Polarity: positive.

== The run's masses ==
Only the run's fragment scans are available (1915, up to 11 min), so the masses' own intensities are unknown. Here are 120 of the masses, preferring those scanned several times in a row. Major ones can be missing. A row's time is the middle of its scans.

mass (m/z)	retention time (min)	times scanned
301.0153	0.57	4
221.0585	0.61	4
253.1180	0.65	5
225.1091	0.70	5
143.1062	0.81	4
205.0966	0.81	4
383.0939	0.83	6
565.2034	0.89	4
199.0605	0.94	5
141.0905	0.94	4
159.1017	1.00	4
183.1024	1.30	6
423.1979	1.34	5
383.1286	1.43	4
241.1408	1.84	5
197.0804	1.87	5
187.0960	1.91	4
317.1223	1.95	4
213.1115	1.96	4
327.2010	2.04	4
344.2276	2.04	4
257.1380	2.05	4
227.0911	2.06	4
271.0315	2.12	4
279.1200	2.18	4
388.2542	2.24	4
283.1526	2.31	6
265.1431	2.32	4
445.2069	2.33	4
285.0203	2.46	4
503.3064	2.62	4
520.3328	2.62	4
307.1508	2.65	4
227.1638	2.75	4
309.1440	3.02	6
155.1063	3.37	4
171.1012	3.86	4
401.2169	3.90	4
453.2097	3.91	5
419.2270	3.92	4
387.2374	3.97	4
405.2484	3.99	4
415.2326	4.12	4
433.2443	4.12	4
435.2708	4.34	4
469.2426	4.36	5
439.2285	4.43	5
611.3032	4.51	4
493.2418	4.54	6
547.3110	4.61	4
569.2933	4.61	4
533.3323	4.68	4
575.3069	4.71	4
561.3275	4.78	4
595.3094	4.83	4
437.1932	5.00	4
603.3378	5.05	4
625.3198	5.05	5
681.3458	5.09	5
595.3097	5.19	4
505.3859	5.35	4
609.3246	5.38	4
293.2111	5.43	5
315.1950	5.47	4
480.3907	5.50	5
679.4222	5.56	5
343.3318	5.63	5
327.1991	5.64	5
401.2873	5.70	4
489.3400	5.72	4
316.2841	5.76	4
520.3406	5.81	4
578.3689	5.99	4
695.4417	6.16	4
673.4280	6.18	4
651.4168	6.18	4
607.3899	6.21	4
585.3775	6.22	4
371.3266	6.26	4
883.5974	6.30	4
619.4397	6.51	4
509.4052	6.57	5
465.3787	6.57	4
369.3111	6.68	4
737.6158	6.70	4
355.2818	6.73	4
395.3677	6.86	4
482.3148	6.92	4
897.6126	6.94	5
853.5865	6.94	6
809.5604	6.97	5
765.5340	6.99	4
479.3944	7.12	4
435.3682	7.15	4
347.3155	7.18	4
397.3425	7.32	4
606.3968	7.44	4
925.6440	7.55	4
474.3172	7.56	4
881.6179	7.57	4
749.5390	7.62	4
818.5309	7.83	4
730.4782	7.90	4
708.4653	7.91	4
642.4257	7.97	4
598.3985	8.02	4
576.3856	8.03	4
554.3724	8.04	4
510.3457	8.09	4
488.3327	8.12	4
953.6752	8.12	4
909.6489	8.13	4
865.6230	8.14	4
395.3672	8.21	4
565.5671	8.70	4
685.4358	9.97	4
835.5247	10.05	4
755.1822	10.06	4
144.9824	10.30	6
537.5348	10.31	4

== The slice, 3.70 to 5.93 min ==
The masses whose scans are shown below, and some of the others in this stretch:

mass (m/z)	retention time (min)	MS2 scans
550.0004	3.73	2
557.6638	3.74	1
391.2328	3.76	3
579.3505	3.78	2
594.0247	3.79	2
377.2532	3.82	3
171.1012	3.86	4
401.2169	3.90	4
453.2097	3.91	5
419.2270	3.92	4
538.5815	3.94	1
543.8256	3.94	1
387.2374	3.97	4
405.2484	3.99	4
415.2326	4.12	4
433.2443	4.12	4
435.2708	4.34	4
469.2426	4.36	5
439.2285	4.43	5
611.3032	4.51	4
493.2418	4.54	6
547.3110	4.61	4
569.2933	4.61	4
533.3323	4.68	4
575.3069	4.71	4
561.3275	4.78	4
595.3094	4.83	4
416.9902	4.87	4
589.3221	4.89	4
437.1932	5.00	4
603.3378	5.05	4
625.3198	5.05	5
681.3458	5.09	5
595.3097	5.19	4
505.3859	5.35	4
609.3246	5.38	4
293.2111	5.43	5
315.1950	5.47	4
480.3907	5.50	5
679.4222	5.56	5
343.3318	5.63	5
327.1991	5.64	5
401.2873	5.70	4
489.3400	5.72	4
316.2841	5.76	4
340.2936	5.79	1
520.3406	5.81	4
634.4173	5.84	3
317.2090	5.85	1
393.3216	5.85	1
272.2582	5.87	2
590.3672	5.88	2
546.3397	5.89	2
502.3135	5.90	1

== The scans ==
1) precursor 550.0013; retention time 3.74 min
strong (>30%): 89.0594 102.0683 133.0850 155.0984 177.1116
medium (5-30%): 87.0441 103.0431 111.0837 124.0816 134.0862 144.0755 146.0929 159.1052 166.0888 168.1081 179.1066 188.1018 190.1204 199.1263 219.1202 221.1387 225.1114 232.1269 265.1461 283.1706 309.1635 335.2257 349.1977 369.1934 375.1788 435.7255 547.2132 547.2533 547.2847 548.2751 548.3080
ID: By mass alone: 89.0594 C4H9O2+, 87.0441 C4H7O2+. Often a marker: 89.0594 (polyethylene glycol unit); isomers are possible.

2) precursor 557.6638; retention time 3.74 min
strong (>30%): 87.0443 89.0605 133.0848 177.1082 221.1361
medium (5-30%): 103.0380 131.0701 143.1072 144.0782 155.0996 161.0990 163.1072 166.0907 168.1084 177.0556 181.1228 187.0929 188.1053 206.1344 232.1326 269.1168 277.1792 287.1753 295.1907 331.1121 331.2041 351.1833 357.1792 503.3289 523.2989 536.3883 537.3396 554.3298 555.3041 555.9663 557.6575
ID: By mass alone: 163.1072 C6H15N2O3+, 131.0701 C6H11O3+, 103.0380 C4H7O3+, 87.0443 C4H7O2+.

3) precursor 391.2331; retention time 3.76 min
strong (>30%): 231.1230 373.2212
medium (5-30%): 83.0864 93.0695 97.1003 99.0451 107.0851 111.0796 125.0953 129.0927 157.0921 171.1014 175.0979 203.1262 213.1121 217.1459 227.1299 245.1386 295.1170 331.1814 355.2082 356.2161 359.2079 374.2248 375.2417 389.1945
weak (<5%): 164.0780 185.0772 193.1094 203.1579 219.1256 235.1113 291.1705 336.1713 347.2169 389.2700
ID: Tentative composition C19H35O8+. A better scan would help confirm this.
Annotated peaks:
373.2212 = C19H33O7+
245.1386 = C12H21O5+
231.1230 = C11H19O5+
213.1121 = C11H17O4+
171.1014 = C9H15O3+
125.0953 = C8H13O+
111.0796 = C7H11O+
107.0851 = C8H11+
97.1003 = C7H13+
93.0695 = C7H9+
Candidates for C19H34O8 [M+H]+, with the chance of each:
CCC(CC(C)C(=O)OCC(O)COC(=O)CCCCCCO)C(=O)OC 13%
something else 87%

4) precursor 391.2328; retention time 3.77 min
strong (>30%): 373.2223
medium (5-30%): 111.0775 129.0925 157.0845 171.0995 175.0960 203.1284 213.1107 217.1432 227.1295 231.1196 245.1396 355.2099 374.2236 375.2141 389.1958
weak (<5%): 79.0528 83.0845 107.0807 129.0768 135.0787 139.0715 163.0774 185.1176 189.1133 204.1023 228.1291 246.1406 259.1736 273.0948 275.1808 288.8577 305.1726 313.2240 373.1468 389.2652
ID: Tentative composition C19H35O8+. A better scan would help confirm this.
Annotated peaks:
373.2223 = C19H33O7+
355.2099 = C19H31O6+
217.1432 = C11H21O4+
213.1107 = C11H17O4+
175.0960 = C8H15O4+
83.0845 = C6H11+
Candidates for C19H34O8 [M+H]+, with the chance of each:
CCC(CC(C)C(=O)OCC(O)COC(=O)CCCCCCO)C(=O)OC 13%
something else 87%

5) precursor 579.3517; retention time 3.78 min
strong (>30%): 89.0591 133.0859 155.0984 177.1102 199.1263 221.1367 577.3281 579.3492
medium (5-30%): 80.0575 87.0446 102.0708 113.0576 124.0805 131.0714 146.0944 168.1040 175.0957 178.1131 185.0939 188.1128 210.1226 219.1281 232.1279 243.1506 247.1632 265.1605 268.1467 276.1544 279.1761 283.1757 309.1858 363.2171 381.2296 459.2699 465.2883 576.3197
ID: Tentative composition C32H51O9+. A better scan would help confirm this.

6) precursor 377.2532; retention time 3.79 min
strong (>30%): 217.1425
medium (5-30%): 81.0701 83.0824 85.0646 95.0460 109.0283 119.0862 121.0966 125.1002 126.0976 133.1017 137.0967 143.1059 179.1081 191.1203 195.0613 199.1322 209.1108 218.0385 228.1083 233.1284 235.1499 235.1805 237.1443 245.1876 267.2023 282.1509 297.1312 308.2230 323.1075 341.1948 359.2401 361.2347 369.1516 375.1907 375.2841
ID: C19H37O7+; most likely C19H36O7 as [M+H]+. No structure assigned.
Annotated peaks:
217.1425 = C11H21O4+
199.1322 = C11H19O3+
143.1059 = C8H15O2+
137.0967 = C9H13O+
133.1017 = C10H13+
119.0862 = C9H11+
109.0283 = C6H5O2+
85.0646 = C5H9O+
81.0701 = C6H9+
Candidates for C19H36O7 [M+H]+, with the chance of each:
CC(C)(CCCCOCCCCC(C)(C)C(=O)OCC(O)CO)C(=O)O (in silico) 11%
CCCC(CCC)(OCC(O)COC(CCC)(CCC)C(=O)O)C(=O)O 8%
CC(C)(COCC(O)COCC(C)(C)COCC1CO1)COCC1CO1 3%
CCCC(CCC)(OCC(CO)OC(CCC)(CCC)C(=O)O)C(=O)O 3%
something else 75%

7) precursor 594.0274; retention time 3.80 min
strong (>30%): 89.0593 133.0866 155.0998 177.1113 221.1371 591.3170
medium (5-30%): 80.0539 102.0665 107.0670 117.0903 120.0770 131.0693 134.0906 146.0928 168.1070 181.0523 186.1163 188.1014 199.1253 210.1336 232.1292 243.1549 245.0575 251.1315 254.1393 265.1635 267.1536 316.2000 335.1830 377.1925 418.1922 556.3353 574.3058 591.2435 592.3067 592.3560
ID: By mass alone: 89.0593 C4H9O2+. Often a marker: 89.0593 (polyethylene glycol unit); isomers are possible.

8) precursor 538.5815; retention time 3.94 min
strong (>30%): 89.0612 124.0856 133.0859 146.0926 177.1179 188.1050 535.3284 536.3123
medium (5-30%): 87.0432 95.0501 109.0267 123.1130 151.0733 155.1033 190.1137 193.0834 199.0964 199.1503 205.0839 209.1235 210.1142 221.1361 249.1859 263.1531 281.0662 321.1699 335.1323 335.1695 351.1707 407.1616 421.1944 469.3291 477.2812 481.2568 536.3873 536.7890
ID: By mass alone: 133.0859 C6H13O3+, 87.0432 C4H7O2+. Often a marker: 133.0859 (polyethylene glycol unit); isomers are possible.

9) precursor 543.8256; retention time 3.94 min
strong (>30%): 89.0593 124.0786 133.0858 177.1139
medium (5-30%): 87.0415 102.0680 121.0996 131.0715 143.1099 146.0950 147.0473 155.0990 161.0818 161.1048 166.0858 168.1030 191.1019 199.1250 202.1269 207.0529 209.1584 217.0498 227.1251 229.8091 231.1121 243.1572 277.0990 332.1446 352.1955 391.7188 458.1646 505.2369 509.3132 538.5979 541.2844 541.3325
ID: By mass alone: 161.0818 C8H9N4+, 133.0858 C6H13O3+, 89.0593 C4H9O2+. Often a marker: 133.0858 (polyethylene glycol unit), 89.0593 (polyethylene glycol unit); isomers are possible.

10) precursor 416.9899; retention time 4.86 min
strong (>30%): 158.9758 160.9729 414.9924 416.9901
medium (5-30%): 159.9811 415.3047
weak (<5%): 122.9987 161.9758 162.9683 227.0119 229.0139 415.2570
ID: Reads as inorganic or metal-containing ion.

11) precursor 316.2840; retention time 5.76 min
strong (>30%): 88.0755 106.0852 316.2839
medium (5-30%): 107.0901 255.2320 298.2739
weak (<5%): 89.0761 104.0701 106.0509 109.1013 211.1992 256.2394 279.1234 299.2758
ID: C18H38NO3+; most likely C18H37NO3 as [M+H]+. No structure assigned. A better scan would help confirm this.
Annotated peaks:
316.2839 = precursor
298.2739 = C18H36NO2+
255.2320 = C16H31O2+
106.0852 = C4H12NO2+
88.0755 = C4H10NO+
Candidates for C18H37NO3 [M+H]+, with the chance of each:
N,N-bis(2-hydroxyethyl)tetradecanamide, CCCCCCCCCCCCCC(=O)N(CCO)CCO 17%
something else 83%

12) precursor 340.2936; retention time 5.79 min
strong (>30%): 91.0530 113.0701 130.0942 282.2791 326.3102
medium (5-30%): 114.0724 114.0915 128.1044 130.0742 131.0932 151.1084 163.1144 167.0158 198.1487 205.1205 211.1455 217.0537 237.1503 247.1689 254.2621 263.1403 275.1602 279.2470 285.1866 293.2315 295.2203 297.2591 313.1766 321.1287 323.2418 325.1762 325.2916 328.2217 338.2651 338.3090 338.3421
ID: By mass alone: 114.0915 C6H12NO+, 113.0701 C5H9N2O+.

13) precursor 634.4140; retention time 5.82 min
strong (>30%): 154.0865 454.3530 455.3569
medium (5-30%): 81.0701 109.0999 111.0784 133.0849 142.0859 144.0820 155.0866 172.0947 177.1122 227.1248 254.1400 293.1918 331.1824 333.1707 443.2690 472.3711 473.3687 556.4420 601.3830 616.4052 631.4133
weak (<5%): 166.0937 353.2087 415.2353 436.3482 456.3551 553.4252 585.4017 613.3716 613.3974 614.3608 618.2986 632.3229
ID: By mass alone: 154.0865 C8H12NO2+, 142.0859 C7H12NO2+, 81.0701 C6H9+.

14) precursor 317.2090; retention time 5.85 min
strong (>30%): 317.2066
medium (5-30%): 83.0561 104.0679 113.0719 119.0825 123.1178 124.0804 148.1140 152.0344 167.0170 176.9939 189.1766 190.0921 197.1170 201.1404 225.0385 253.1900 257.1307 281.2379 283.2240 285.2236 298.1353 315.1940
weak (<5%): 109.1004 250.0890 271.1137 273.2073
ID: Tentative composition C18H30NaO3+. A better scan would help confirm this.

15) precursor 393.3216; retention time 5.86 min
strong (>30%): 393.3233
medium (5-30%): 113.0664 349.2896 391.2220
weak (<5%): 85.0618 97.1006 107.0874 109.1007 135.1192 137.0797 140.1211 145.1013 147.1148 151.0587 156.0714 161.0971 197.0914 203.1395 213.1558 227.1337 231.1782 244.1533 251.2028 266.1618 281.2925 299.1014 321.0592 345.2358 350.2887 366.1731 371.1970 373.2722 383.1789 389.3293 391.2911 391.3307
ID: By mass alone: 145.1013 C11H13+, 109.1007 C8H13+, 97.1006 C7H13+.

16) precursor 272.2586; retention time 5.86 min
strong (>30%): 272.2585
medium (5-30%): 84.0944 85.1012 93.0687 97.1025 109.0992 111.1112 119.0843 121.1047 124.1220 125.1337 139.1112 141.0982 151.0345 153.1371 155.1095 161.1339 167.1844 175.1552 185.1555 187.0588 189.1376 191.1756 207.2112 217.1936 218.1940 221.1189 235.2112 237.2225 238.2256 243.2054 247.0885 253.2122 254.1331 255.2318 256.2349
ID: Ion formula C16H34NO2+; adduct and structure open.

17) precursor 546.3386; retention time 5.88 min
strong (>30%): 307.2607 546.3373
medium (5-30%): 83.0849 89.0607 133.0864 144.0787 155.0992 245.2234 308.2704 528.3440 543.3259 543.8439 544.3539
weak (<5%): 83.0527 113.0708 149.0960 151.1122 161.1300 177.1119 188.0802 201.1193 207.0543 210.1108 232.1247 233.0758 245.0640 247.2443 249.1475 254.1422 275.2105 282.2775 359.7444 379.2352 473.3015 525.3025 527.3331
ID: By mass alone: 151.1122 C10H15O+, 149.0960 C10H13O+, 113.0708 C5H9N2O+, 83.0849 C6H11+.

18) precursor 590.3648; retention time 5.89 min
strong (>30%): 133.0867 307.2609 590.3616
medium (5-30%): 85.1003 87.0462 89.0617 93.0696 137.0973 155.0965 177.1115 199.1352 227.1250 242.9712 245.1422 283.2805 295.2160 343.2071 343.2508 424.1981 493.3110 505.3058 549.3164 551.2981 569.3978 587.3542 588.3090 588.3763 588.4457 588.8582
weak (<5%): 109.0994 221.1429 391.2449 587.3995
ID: By mass alone: 93.0696 C7H9+, 85.1003 C6H13+.

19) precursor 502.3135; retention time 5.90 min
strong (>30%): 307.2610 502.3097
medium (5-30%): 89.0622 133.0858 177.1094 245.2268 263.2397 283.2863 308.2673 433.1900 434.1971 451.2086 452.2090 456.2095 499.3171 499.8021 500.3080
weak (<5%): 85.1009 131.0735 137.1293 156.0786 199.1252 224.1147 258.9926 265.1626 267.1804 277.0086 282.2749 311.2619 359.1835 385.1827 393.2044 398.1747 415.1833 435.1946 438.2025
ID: By mass alone: 133.0858 C6H13O3+, 85.1009 C6H13+. Often a marker: 133.0858 (polyethylene glycol unit); isomers are possible.

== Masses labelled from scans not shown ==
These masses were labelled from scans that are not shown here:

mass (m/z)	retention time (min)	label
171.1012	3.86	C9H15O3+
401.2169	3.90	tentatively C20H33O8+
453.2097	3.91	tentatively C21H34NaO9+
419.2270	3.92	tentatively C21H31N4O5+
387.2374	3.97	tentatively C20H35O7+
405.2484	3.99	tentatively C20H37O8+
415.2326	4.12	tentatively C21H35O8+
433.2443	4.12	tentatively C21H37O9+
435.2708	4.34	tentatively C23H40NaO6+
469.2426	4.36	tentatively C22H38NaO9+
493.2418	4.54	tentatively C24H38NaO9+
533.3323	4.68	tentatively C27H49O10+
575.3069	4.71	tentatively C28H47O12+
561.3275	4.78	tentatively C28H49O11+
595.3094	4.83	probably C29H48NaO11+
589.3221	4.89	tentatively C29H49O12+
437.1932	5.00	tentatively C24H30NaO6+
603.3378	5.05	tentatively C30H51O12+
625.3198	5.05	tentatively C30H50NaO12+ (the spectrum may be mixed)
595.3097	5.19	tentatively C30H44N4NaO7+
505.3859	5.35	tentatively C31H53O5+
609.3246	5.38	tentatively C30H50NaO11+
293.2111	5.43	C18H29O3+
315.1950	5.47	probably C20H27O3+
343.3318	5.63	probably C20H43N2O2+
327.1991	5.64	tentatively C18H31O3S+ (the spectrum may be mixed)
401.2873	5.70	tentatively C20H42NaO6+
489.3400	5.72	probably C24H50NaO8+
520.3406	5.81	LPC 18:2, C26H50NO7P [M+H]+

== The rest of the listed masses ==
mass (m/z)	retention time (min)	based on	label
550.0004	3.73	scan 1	no label
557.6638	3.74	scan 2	no label
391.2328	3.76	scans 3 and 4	tentatively C19H35O8+
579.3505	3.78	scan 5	tentatively C32H51O9+
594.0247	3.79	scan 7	no label
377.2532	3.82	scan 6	probably C19H36O7 [M+H]+
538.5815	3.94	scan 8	no label
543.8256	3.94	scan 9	no label
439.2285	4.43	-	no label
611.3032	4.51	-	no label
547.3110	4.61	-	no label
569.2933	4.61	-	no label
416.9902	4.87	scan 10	probably an inorganic or metal-containing ion
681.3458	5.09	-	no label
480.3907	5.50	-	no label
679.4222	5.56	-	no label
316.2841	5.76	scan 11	probably C18H37NO3 [M+H]+
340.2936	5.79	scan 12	no label
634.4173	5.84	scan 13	no label
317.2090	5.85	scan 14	tentatively C18H30NaO3+
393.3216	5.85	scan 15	no label
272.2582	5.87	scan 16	probably C16H34NO2+
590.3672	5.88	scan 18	no label
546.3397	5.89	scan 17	no label
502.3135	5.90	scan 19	no label